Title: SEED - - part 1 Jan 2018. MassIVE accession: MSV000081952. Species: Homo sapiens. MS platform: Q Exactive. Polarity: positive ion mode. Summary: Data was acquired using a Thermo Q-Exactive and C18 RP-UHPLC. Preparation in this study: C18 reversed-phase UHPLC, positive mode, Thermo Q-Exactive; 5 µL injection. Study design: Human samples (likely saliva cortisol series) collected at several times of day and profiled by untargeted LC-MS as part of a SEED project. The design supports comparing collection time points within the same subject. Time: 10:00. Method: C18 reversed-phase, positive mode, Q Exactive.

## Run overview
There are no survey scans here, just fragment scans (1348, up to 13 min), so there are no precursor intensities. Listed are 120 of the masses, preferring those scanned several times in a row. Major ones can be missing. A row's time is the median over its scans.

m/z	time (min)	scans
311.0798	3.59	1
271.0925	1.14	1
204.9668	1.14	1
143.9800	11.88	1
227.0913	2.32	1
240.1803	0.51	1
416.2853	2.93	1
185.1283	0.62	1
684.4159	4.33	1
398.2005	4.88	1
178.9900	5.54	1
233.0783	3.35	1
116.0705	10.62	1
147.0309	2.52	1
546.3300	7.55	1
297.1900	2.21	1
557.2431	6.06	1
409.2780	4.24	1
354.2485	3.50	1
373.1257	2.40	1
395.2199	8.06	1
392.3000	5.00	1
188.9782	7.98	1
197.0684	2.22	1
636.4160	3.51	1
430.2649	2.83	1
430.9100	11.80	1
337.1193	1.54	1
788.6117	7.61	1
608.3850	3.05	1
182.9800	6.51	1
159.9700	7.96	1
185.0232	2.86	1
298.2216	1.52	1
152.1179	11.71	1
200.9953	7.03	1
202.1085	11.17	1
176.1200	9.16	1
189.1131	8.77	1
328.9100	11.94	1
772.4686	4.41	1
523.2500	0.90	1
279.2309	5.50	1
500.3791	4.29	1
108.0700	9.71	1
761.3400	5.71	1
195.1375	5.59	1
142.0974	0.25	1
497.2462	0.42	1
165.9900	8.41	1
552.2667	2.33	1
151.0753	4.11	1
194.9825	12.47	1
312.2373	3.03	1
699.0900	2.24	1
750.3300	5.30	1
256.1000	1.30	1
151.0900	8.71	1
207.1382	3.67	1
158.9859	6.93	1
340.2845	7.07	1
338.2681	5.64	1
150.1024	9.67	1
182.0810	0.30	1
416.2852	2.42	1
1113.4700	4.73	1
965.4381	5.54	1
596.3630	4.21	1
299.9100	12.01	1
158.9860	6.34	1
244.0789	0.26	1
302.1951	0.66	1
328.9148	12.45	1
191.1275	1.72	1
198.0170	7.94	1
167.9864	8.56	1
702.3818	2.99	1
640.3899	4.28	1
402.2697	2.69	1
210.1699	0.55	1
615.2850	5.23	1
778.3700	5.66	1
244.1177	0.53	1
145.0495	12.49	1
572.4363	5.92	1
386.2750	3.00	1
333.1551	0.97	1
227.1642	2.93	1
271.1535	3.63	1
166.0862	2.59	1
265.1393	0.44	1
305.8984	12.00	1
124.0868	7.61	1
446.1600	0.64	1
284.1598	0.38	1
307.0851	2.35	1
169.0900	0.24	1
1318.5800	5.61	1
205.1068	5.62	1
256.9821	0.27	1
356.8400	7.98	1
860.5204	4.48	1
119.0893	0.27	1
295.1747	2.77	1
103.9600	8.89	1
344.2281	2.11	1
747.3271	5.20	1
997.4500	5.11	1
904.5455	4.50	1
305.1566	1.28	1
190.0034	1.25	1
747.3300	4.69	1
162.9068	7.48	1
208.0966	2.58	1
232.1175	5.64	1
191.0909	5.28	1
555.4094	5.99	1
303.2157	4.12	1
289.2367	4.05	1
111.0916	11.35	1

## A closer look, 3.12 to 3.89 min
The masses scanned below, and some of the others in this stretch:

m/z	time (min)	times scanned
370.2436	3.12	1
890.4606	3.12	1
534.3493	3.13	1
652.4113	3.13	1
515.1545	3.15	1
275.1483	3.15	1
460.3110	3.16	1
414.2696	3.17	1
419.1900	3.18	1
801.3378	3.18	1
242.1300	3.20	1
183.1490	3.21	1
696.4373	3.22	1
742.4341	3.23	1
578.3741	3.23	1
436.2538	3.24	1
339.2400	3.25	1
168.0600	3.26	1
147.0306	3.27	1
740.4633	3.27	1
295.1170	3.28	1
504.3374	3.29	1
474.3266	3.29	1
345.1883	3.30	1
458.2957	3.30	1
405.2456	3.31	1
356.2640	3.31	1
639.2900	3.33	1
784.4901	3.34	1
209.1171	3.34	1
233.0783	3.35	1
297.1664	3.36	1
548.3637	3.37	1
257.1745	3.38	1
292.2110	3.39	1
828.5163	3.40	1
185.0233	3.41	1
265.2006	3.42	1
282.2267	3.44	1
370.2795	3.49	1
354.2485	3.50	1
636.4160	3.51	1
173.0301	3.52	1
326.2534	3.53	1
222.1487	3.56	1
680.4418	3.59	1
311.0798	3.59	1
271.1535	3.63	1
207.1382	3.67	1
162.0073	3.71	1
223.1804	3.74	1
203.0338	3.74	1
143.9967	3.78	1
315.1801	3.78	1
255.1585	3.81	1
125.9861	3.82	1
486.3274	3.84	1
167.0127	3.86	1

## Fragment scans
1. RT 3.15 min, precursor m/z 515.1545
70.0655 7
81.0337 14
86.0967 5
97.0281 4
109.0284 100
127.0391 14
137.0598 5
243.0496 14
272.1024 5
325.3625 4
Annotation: By mass alone: 127.0391 C6H7O3+, 109.0284 C6H5O2+, 81.0337 C5H5O+, 70.0655 C4H8N+. No confident formula. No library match.

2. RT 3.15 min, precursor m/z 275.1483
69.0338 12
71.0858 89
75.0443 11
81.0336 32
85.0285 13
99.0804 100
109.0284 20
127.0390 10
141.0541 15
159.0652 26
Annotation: Composition C13H23O6+; not identified further. (p = 0.98).
Assigned peaks: m/z 159.0652 C7H11O4+; m/z 141.0541 C7H9O3+; m/z 127.0390 C6H7O3+; m/z 109.0284 C6H5O2+; m/z 99.0804 C6H11O+; m/z 85.0285 C4H5O2+; m/z 81.0336 C5H5O+; m/z 75.0443 C3H7O2+; m/z 71.0858 C5H11+; m/z 69.0338 C4H5O+

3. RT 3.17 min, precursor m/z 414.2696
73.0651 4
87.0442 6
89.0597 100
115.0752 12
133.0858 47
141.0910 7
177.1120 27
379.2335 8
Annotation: Composition C18H40NO9+; not identified further. (p = 0.99).
Assigned peaks: m/z 379.2335 C18H35O8+; m/z 177.1120 C8H17O4+; m/z 141.0910 C8H13O2+; m/z 133.0858 C6H13O3+; m/z 115.0752 C6H11O2+; m/z 89.0597 C4H9O2+; m/z 87.0442 C4H7O2+; m/z 73.0651 C4H9O+
Structure candidates, most likely first: C=COCCOCCOCCOCCOCCOCCOCCOCCO as [M+NH4]+: 0.45; NCCOCCOCCOCCOCCOCCOCCOCCOCCO as [M+H]+: 0.21; CCCC(=O)OCCOCCOCCOCCOCCOCCOCCO as [M+NH4]+: 0.04; not listed: 0.30

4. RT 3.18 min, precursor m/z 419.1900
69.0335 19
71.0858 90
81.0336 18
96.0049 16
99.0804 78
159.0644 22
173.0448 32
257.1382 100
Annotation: Mass differences fit C6H10O5 to 257.1382. Tentative formulas, best first: C19H31O10+, score 0.85. The first would be C19H30O10 as [M+H]+. If C19H31O10+: peaks explained: 257.1382 C13H21O5+, 173.0448 C7H9O5+, 159.0644 C7H11O4+, 99.0804 C6H11O+, 81.0336 C5H5O+, 71.0858 C5H11+, 69.0335 C4H5O+. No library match.

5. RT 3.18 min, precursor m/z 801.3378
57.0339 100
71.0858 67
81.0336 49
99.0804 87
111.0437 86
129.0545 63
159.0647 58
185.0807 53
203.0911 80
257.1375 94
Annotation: By mass alone: 129.0545 C6H9O3+, 99.0804 C6H11O+, 81.0336 C5H5O+, 71.0858 C5H11+, 57.0339 C3H5O+. No confident formula. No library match.

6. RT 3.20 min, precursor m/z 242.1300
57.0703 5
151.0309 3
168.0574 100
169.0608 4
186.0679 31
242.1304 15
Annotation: Level 2: threo-Dihydrobupropion | C13H20ClNO | [M+H]+ | C(C)(NC(C)(C)C)C(O)c1cccc(Cl)c1.
Assigned peaks: m/z 242.1304 C13H21ClNO+ (precursor); m/z 186.0679 C9H13ClNO+ (*NC(C)C(O)c1cccc(Cl)c1); m/z 168.0574 C9H11ClN+; m/z 57.0703 C4H9+ (*C(C)(C)C)

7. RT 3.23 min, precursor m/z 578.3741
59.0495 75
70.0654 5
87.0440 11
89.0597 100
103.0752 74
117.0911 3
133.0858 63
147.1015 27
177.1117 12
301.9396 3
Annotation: Likely COCCOCCOCCOCCOCCOCCOCCOCCOCCOCCOCCOCCO (C25H52O13, [M+NH4]+). (p = 0.73).
Assigned peaks: m/z 177.1117 C8H17O4+; m/z 147.1015 C7H15O3+ (*CCOCCOCCOC); m/z 133.0858 C6H13O3+; m/z 103.0752 C5H11O2+ (*CCOCCOC); m/z 89.0597 C4H9O2+; m/z 87.0440 C4H7O2+; m/z 59.0495 C3H7O+
Structure candidates for C25H52O13 [M+NH4]+, most likely first: COCCOCCOCCOCCOCCOCCOCCOCCOCCOCCOCCOCCO: 0.73; not listed: 0.27

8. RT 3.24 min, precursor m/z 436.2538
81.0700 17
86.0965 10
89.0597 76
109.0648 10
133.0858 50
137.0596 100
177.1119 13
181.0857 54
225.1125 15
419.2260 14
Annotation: Composition C20H38NO9+; not identified further. (p = 1.00). Class: Phenol ethers.
Assigned peaks: m/z 419.2260 C20H35O9+; m/z 225.1125 C12H17O4+; m/z 181.0857 C10H13O3+; m/z 177.1119 C8H17O4+; m/z 137.0596 C8H9O2+; m/z 133.0858 C6H13O3+; m/z 109.0648 C7H9O+; m/z 89.0597 C4H9O2+; m/z 81.0700 C6H9+

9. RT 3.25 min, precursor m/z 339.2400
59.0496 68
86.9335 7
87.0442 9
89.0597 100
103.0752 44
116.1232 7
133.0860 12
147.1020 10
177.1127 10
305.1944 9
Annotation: By mass alone: 147.1020 C7H15O3+, 133.0860 C6H13O3+, 89.0597 C4H9O2+, 87.0442 C4H7O2+, 59.0496 C3H7O+. No confident formula. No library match.

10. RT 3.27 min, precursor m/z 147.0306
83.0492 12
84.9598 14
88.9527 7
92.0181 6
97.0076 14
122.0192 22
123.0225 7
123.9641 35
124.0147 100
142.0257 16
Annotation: By mass alone: 83.0492 C5H7O+. No confident formula. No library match.

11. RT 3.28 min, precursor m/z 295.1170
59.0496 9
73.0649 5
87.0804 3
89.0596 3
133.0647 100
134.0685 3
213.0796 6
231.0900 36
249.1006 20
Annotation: Ion formula probably C15H19O6+. (p = 0.61).
Assigned peaks: m/z 133.0647 C9H9O+; m/z 73.0649 C4H9O+; m/z 59.0496 C3H7O+

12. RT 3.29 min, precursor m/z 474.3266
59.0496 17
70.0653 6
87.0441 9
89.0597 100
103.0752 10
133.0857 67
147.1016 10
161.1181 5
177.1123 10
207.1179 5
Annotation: Ion C21H48NO10+, likely [M+NH4]+ of C21H44O10; structure open. (p = 0.99).
Assigned peaks: m/z 177.1123 C8H17O4+; m/z 161.1181 C8H17O3+; m/z 147.1016 C7H15O3+; m/z 133.0857 C6H13O3+; m/z 103.0752 C5H11O2+; m/z 89.0597 C4H9O2+; m/z 87.0441 C4H7O2+; m/z 59.0496 C3H7O+
Structure candidates for C21H44O10 [M+NH4]+, most likely first: CCOCCOCCOCCOCCOCCOCCOCCOCCOCCOC: 0.12; not listed: 0.88

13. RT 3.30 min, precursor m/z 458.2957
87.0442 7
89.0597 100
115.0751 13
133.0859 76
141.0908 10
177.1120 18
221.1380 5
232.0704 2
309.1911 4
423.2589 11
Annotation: Ion C20H44NO10+, likely [M+NH4]+ of C20H40O10; structure open. (p = 0.91).
Assigned peaks: m/z 423.2589 C20H39O9+; m/z 221.1380 C10H21O5+; m/z 177.1120 C8H17O4+; m/z 141.0908 C8H13O2+; m/z 133.0859 C6H13O3+; m/z 115.0751 C6H11O2+; m/z 89.0597 C4H9O2+; m/z 87.0442 C4H7O2+
Structure candidates, most likely first: 1,4,7,10,13,16,19,22,25,28-decaoxacyclotriacontane, C1COCCOCCOCCOCCOCCOCCOCCOCCOCCO1 as [M+NH4]+: 0.15; NCCOCCOCCOCCOCCOCCOCCOCCOCCOCCO as [M+H]+: 0.11; C=COCCOCCOCCOCCOCCOCCOCCOCCOCCO as [M+NH4]+ (in silico): 0.08; not listed: 0.66

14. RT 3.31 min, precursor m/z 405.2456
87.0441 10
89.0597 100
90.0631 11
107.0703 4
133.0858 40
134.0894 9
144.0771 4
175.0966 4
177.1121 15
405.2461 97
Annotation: Ion C18H38NaO8+, likely [M+Na]+ of C18H38O8; structure open. This ion alone may not settle the call. (p = 0.91).
Assigned peaks: m/z 405.2461 C18H38NaO8+ (precursor); m/z 177.1121 C8H17O4+; m/z 133.0858 C6H13O3+; m/z 89.0597 C4H9O2+; m/z 87.0441 C4H7O2+

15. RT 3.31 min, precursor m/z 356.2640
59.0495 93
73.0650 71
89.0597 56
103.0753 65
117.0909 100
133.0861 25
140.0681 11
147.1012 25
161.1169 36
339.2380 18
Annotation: Ion C16H38NO7+, likely [M+NH4]+ of C16H34O7; structure open. (p = 0.99).
Assigned peaks: m/z 339.2380 C16H35O7+; m/z 161.1169 C8H17O3+; m/z 147.1012 C7H15O3+; m/z 133.0861 C6H13O3+; m/z 117.0909 C6H13O2+; m/z 103.0753 C5H11O2+; m/z 89.0597 C4H9O2+; m/z 73.0650 C4H9O+; m/z 59.0495 C3H7O+

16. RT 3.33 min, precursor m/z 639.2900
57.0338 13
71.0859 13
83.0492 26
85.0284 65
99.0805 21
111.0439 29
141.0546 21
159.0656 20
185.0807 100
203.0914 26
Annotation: By mass alone: 141.0546 C7H9O3+, 99.0805 C6H11O+, 85.0284 C4H5O2+, 83.0492 C5H7O+, 71.0859 C5H11+, 57.0338 C3H5O+. Tentative formulas, best first: C34H43N2O10+, score 0.10. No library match.

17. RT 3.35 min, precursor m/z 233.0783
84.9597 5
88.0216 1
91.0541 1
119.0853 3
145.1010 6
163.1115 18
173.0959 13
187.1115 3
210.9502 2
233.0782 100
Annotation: Reads as inorganic or metal-containing ion. A better scan would help confirm this. (p = 0.78)

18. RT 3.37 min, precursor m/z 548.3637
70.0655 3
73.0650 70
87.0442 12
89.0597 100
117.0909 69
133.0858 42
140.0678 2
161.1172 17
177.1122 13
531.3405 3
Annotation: Ion C24H54NO12+, likely [M+NH4]+ of C24H50O12; structure open. (p = 0.99).
Assigned peaks: m/z 177.1122 C8H17O4+; m/z 161.1172 C8H17O3+; m/z 133.0858 C6H13O3+; m/z 117.0909 C6H13O2+; m/z 89.0597 C4H9O2+; m/z 87.0442 C4H7O2+; m/z 73.0650 C4H9O+
Structure candidates for C24H50O12 [M+NH4]+, most likely first: CCOCCOCCOCCOCCOCCOCCOCCOCCOCCOCCOCCO (in silico): 0.20; CCC(O)COCCOCCOCCOCCOCCOCCOCCOCCOCCOCCO: 0.03; not listed: 0.77

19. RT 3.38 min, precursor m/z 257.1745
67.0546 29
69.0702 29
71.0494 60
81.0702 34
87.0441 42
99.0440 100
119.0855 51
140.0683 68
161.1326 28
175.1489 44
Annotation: Composition C14H25O4+; not identified further. This ion alone may not settle the call. (p = 0.93).
Assigned peaks: m/z 175.1489 C13H19+; m/z 161.1326 C12H17+; m/z 119.0855 C9H11+; m/z 99.0440 C5H7O2+; m/z 87.0441 C4H7O2+; m/z 81.0702 C6H9+; m/z 71.0494 C4H7O+; m/z 69.0702 C5H9+; m/z 67.0546 C5H7+

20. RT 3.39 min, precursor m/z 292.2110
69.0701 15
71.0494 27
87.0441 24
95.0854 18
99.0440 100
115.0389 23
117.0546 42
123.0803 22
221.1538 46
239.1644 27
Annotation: Tentatively the lipid FA 14:1;O3 (C14H26O5, [M+NH4]+). (p = 0.71).
Assigned peaks: m/z 239.1644 C14H23O3+; m/z 221.1538 C14H21O2+; m/z 123.0803 C8H11O+; m/z 117.0546 C5H9O3+; m/z 115.0389 C5H7O3+; m/z 99.0440 C5H7O2+; m/z 95.0854 C7H11+; m/z 87.0441 C4H7O2+; m/z 71.0494 C4H7O+; m/z 69.0701 C5H9+

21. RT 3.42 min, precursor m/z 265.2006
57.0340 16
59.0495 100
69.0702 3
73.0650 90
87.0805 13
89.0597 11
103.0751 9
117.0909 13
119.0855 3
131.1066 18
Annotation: Composition C13H29O5+; not identified further. (p = 1.00).
Assigned peaks: m/z 131.1066 C7H15O2+; m/z 117.0909 C6H13O2+; m/z 103.0751 C5H11O2+; m/z 89.0597 C4H9O2+; m/z 87.0805 C5H11O+; m/z 73.0650 C4H9O+; m/z 59.0495 C3H7O+; m/z 57.0340 C3H5O+

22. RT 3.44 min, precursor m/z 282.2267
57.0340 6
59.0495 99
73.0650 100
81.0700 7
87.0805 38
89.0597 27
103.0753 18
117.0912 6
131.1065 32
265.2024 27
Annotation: Ion C13H32NO5+, likely [M+NH4]+ of C13H28O5; structure open. (p = 0.97).
Assigned peaks: m/z 131.1065 C7H15O2+; m/z 117.0912 C6H13O2+; m/z 103.0753 C5H11O2+; m/z 89.0597 C4H9O2+; m/z 87.0805 C5H11O+; m/z 81.0700 C6H9+; m/z 73.0650 C4H9O+; m/z 59.0495 C3H7O+; m/z 57.0340 C3H5O+
Structure candidates for C13H28O5 [M+NH4]+, most likely first: 3-[3-[3-(3-methoxypropoxy)propoxy]propoxy]propan-1-ol, COCCCOCCCOCCCOCCCO: 0.13; CCOCCOCCCOCCCOCCOC (in silico): 0.05; COCCCOCCCOCCCOCCOC (in silico): 0.03; not listed: 0.79

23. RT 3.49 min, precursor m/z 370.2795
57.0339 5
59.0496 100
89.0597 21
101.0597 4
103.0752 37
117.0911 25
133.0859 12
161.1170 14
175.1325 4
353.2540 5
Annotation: Ion C17H40NO7+, likely [M+NH4]+ of C17H36O7; structure open. (p = 0.96).
Assigned peaks: m/z 353.2540 C17H37O7+; m/z 161.1170 C8H17O3+; m/z 133.0859 C6H13O3+; m/z 117.0911 C6H13O2+; m/z 103.0752 C5H11O2+; m/z 101.0597 C5H9O2+; m/z 89.0597 C4H9O2+; m/z 59.0496 C3H7O+; m/z 57.0339 C3H5O+
Structure candidates for C17H36O7 [M+NH4]+, most likely first: CC(O)COC(C)COC(C)COC(C)COC(C)COCCO (in silico): 0.10; CC(CO)OCC(C)OCC(C)OCC(C)OCC(C)OCCO (in silico): 0.03; not listed: 0.87

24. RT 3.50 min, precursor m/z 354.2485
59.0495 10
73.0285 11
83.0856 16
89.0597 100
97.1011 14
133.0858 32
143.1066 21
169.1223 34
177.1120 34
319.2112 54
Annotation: Ion C16H36NO7+, likely [M+NH4]+ of C16H32O7; structure open. (p = 0.99).
Assigned peaks: m/z 319.2112 C16H31O6+; m/z 177.1120 C8H17O4+; m/z 169.1223 C10H17O2+; m/z 143.1066 C8H15O2+; m/z 133.0858 C6H13O3+; m/z 97.1011 C7H13+; m/z 89.0597 C4H9O2+; m/z 83.0856 C6H11+; m/z 73.0285 C3H5O2+; m/z 59.0495 C3H7O+

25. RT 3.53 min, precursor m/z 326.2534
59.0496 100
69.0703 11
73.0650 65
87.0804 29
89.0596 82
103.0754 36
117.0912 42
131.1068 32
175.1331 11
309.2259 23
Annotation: Ion C15H36NO6+, likely [M+NH4]+ of C15H32O6; structure open. (p = 0.99). Class: Organooxygen compounds.
Assigned peaks: m/z 309.2259 C15H33O6+; m/z 175.1331 C9H19O3+; m/z 131.1068 C7H15O2+; m/z 117.0912 C6H13O2+; m/z 103.0754 C5H11O2+; m/z 89.0596 C4H9O2+; m/z 87.0804 C5H11O+; m/z 73.0650 C4H9O+; m/z 69.0703 C5H9+; m/z 59.0496 C3H7O+
Structure candidates for C15H32O6 [M+NH4]+, most likely first: CCCOCCOCCOCCOCCOCCOCC: 0.44; not listed: 0.56

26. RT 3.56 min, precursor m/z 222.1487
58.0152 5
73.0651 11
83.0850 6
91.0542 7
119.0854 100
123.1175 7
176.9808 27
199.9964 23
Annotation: Composition C13H20NO2+; not identified further. (p = 0.96).
Assigned peaks: m/z 123.1175 C9H15+; m/z 119.0854 C9H11+; m/z 91.0542 C7H7+; m/z 83.0850 C6H11+; m/z 73.0651 C4H9O+

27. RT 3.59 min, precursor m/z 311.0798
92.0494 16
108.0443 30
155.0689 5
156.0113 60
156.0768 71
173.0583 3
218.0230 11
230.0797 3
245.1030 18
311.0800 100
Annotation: Sulfadimethoxine, C12H14N4O4S, [M+H]+, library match (level 2). SMILES COc1cc(NS(=O)(=O)c2ccc(N)cc2)nc(OC)n1 The spectrum does not separate it from Sulfadoxine (COc1ncnc(NS(=O)(=O)c2ccc(N)cc2)c1OC).
Assigned peaks: m/z 311.0800 C12H15N4O4S+ (precursor); m/z 245.1030 C12H13N4O2+; m/z 218.0230 C6H8N3O4S+; m/z 156.0768 C6H10N3O2+; m/z 156.0113 C6H6NO2S+; m/z 108.0443 C6H6NO+; m/z 92.0494 C6H6N+

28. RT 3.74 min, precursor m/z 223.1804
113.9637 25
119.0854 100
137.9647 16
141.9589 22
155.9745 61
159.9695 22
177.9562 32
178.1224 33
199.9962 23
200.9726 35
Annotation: Ion formula probably C13H23N2O+. Much of the strong signal is not assigned to this ion.

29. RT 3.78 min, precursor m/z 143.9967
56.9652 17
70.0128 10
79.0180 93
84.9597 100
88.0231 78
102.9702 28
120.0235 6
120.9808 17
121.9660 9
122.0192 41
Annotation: By mass alone: 79.0180 C5H3O+. No confident formula. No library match.

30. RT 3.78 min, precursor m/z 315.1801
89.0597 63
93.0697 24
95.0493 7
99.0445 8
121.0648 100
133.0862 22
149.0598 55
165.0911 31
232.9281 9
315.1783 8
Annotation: Likely 2-[2-[2-[2-(2-phenoxyethoxy)ethoxy]ethoxy]ethoxy]ethanol, OCCOCCOCCOCCOCCOc1ccccc1 (C16H26O6, [M+H]+). (p = 0.71).
Assigned peaks: m/z 315.1783 C16H27O6+ (precursor); m/z 165.0911 C10H13O2+ (*CCOCCOc1ccccc1); m/z 149.0598 C9H9O2+; m/z 133.0862 C6H13O3+ (*CCOCCOCCO); m/z 121.0648 C8H9O+ (*CCOc1ccccc1); m/z 99.0445 C5H7O2+; m/z 95.0493 C6H7O+ (*Oc1ccccc1); m/z 93.0697 C7H9+; m/z 89.0597 C4H9O2+ (*CCOCCO)
Structure candidates for C16H26O6 [M+H]+, most likely first: 2-[2-[2-[2-(2-phenoxyethoxy)ethoxy]ethoxy]ethoxy]ethanol, OCCOCCOCCOCCOCCOc1ccccc1: 0.71; not listed: 0.29

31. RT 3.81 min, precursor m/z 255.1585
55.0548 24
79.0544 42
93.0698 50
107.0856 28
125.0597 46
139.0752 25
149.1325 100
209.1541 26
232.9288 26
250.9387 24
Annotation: Ion C14H23O4+, likely [M+H]+ of C14H22O4; structure open. (p = 0.85).
Assigned peaks: m/z 209.1541 C13H21O2+; m/z 149.1325 C11H17+; m/z 139.0752 C8H11O2+; m/z 125.0597 C7H9O2+; m/z 107.0856 C8H11+; m/z 93.0698 C7H9+; m/z 79.0544 C6H7+; m/z 55.0548 C4H7+
Structure candidates for C14H22O4 [M+H]+, most likely first: C=C1C(=O)OC(CCCCCCCC)C1C(=O)O: 0.44; 4-octyl-3,3a,4,6a-tetrahydrofuro[2,3-c]furan-2,6-dione, CCCCCCCCC1OC(=O)C2OC(=O)CC12: 0.12; not listed: 0.44

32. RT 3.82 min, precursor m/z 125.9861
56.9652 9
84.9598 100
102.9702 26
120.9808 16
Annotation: Probably not a sample metabolite as such: calcium adduct ion, CaC3H4NO2+. (p = 0.65)

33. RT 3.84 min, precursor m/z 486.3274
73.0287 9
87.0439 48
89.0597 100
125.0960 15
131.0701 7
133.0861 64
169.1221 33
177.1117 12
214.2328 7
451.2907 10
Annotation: Ion formula probably C22H48NO10+. (p = 0.61).
Assigned peaks: m/z 451.2907 C22H43O9+; m/z 177.1117 C8H17O4+; m/z 169.1221 C10H17O2+; m/z 133.0861 C6H13O3+; m/z 131.0701 C6H11O3+; m/z 125.0960 C8H13O+; m/z 89.0597 C4H9O2+; m/z 87.0439 C4H7O2+; m/z 73.0287 C3H5O2+

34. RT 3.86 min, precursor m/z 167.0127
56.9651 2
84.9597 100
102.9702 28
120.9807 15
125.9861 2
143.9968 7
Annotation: Reads as inorganic or metal-containing ion. (p = 0.80)

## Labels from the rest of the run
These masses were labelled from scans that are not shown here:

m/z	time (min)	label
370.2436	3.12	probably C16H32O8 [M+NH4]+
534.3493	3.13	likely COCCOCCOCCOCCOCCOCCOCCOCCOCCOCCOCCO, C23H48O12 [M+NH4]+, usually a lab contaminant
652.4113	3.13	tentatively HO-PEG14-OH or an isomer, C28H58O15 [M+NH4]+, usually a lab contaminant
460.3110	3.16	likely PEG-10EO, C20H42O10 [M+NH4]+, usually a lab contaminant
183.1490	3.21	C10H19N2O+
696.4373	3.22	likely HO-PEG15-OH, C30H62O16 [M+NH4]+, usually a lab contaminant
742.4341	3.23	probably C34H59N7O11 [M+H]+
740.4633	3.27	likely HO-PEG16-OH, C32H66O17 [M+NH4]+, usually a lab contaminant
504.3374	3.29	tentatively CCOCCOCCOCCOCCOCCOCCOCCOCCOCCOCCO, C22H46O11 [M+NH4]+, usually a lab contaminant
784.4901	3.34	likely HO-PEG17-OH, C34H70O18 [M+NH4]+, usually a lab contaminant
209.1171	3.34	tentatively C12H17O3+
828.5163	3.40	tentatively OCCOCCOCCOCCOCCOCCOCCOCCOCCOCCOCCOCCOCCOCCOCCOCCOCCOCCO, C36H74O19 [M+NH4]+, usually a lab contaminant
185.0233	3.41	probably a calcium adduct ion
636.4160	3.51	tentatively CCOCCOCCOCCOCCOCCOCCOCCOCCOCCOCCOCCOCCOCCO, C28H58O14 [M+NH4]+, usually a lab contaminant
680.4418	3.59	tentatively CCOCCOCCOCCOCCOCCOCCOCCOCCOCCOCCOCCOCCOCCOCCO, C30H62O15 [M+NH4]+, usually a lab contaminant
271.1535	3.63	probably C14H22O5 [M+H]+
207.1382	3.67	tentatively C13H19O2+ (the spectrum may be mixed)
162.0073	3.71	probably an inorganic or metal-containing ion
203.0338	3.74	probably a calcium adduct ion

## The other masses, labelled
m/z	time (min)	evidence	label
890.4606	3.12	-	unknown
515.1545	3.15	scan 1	unknown
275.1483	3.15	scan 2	C13H23O6+
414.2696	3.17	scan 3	C18H40NO9+
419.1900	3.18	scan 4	unknown
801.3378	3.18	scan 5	unknown
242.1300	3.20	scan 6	putatively threo-Dihydrobupropion, C13H20ClNO [M+H]+
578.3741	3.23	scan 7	likely COCCOCCOCCOCCOCCOCCOCCOCCOCCOCCOCCOCCO, C25H52O13 [M+NH4]+, usually a lab contaminant
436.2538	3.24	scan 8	C20H38NO9+
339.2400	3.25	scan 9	unknown
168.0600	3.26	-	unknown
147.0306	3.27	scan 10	unknown
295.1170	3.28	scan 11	tentatively C15H19O6+
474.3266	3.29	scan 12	probably C21H44O10 [M+NH4]+
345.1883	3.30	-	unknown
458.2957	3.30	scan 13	probably C20H40O10 [M+NH4]+
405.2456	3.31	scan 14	probably C18H38O8 [M+Na]+
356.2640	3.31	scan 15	probably C16H34O7 [M+NH4]+
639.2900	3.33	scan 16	unknown
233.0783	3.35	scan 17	probably an inorganic or metal-containing ion
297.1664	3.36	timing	probably [M+Na]+ of the molecule that gives 292.2110 (tentatively FA 14:1;O3)
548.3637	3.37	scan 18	probably C24H50O12 [M+NH4]+, in a PEG-type series, so probably a contaminant
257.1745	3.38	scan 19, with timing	probably [M+H-H2O]+ of the molecule that gives 292.2110 (tentatively FA 14:1;O3)
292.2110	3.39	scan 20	tentatively FA 14:1;O3, C14H26O5 [M+NH4]+
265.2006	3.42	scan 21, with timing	probably [M+H]+ of the molecule that gives 282.2267 (C13H28O5)
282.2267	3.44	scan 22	probably C13H28O5 [M+NH4]+
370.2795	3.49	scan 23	probably C17H36O7 [M+NH4]+
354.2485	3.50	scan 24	probably C16H32O7 [M+NH4]+
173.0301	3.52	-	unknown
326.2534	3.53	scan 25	probably C15H32O6 [M+NH4]+
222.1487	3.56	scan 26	C13H20NO2+
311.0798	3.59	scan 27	putatively Sulfadimethoxine or an isomer, C12H14N4O4S [M+H]+, often an added standard
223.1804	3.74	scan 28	tentatively C13H23N2O+ (the spectrum may be mixed)
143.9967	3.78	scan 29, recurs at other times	unknown (perhaps background, or a peak's tail)
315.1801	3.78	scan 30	likely 2-[2-[2-[2-(2-phenoxyethoxy)ethoxy]ethoxy]ethoxy]ethanol, C16H26O6 [M+H]+, usually a lab contaminant
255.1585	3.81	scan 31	probably C14H22O4 [M+H]+
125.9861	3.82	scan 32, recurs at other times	probably a calcium adduct ion (perhaps background, or a peak's tail)
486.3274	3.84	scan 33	tentatively C22H48NO10+
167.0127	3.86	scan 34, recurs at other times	probably an inorganic or metal-containing ion (perhaps background, or a peak's tail)

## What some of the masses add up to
- At 3.39 min, 3 masses probably come from one molecule, tentatively FA 14:1;O3 (C14H26O5): 292.2110 [M+NH4]+, 297.1664 [M+Na]+ and 257.1745 [M+H-H2O]+.
- At 3.44 min, 2 masses probably come from one molecule, C13H28O5: 282.2267 [M+NH4]+ and 265.2006 [M+H]+.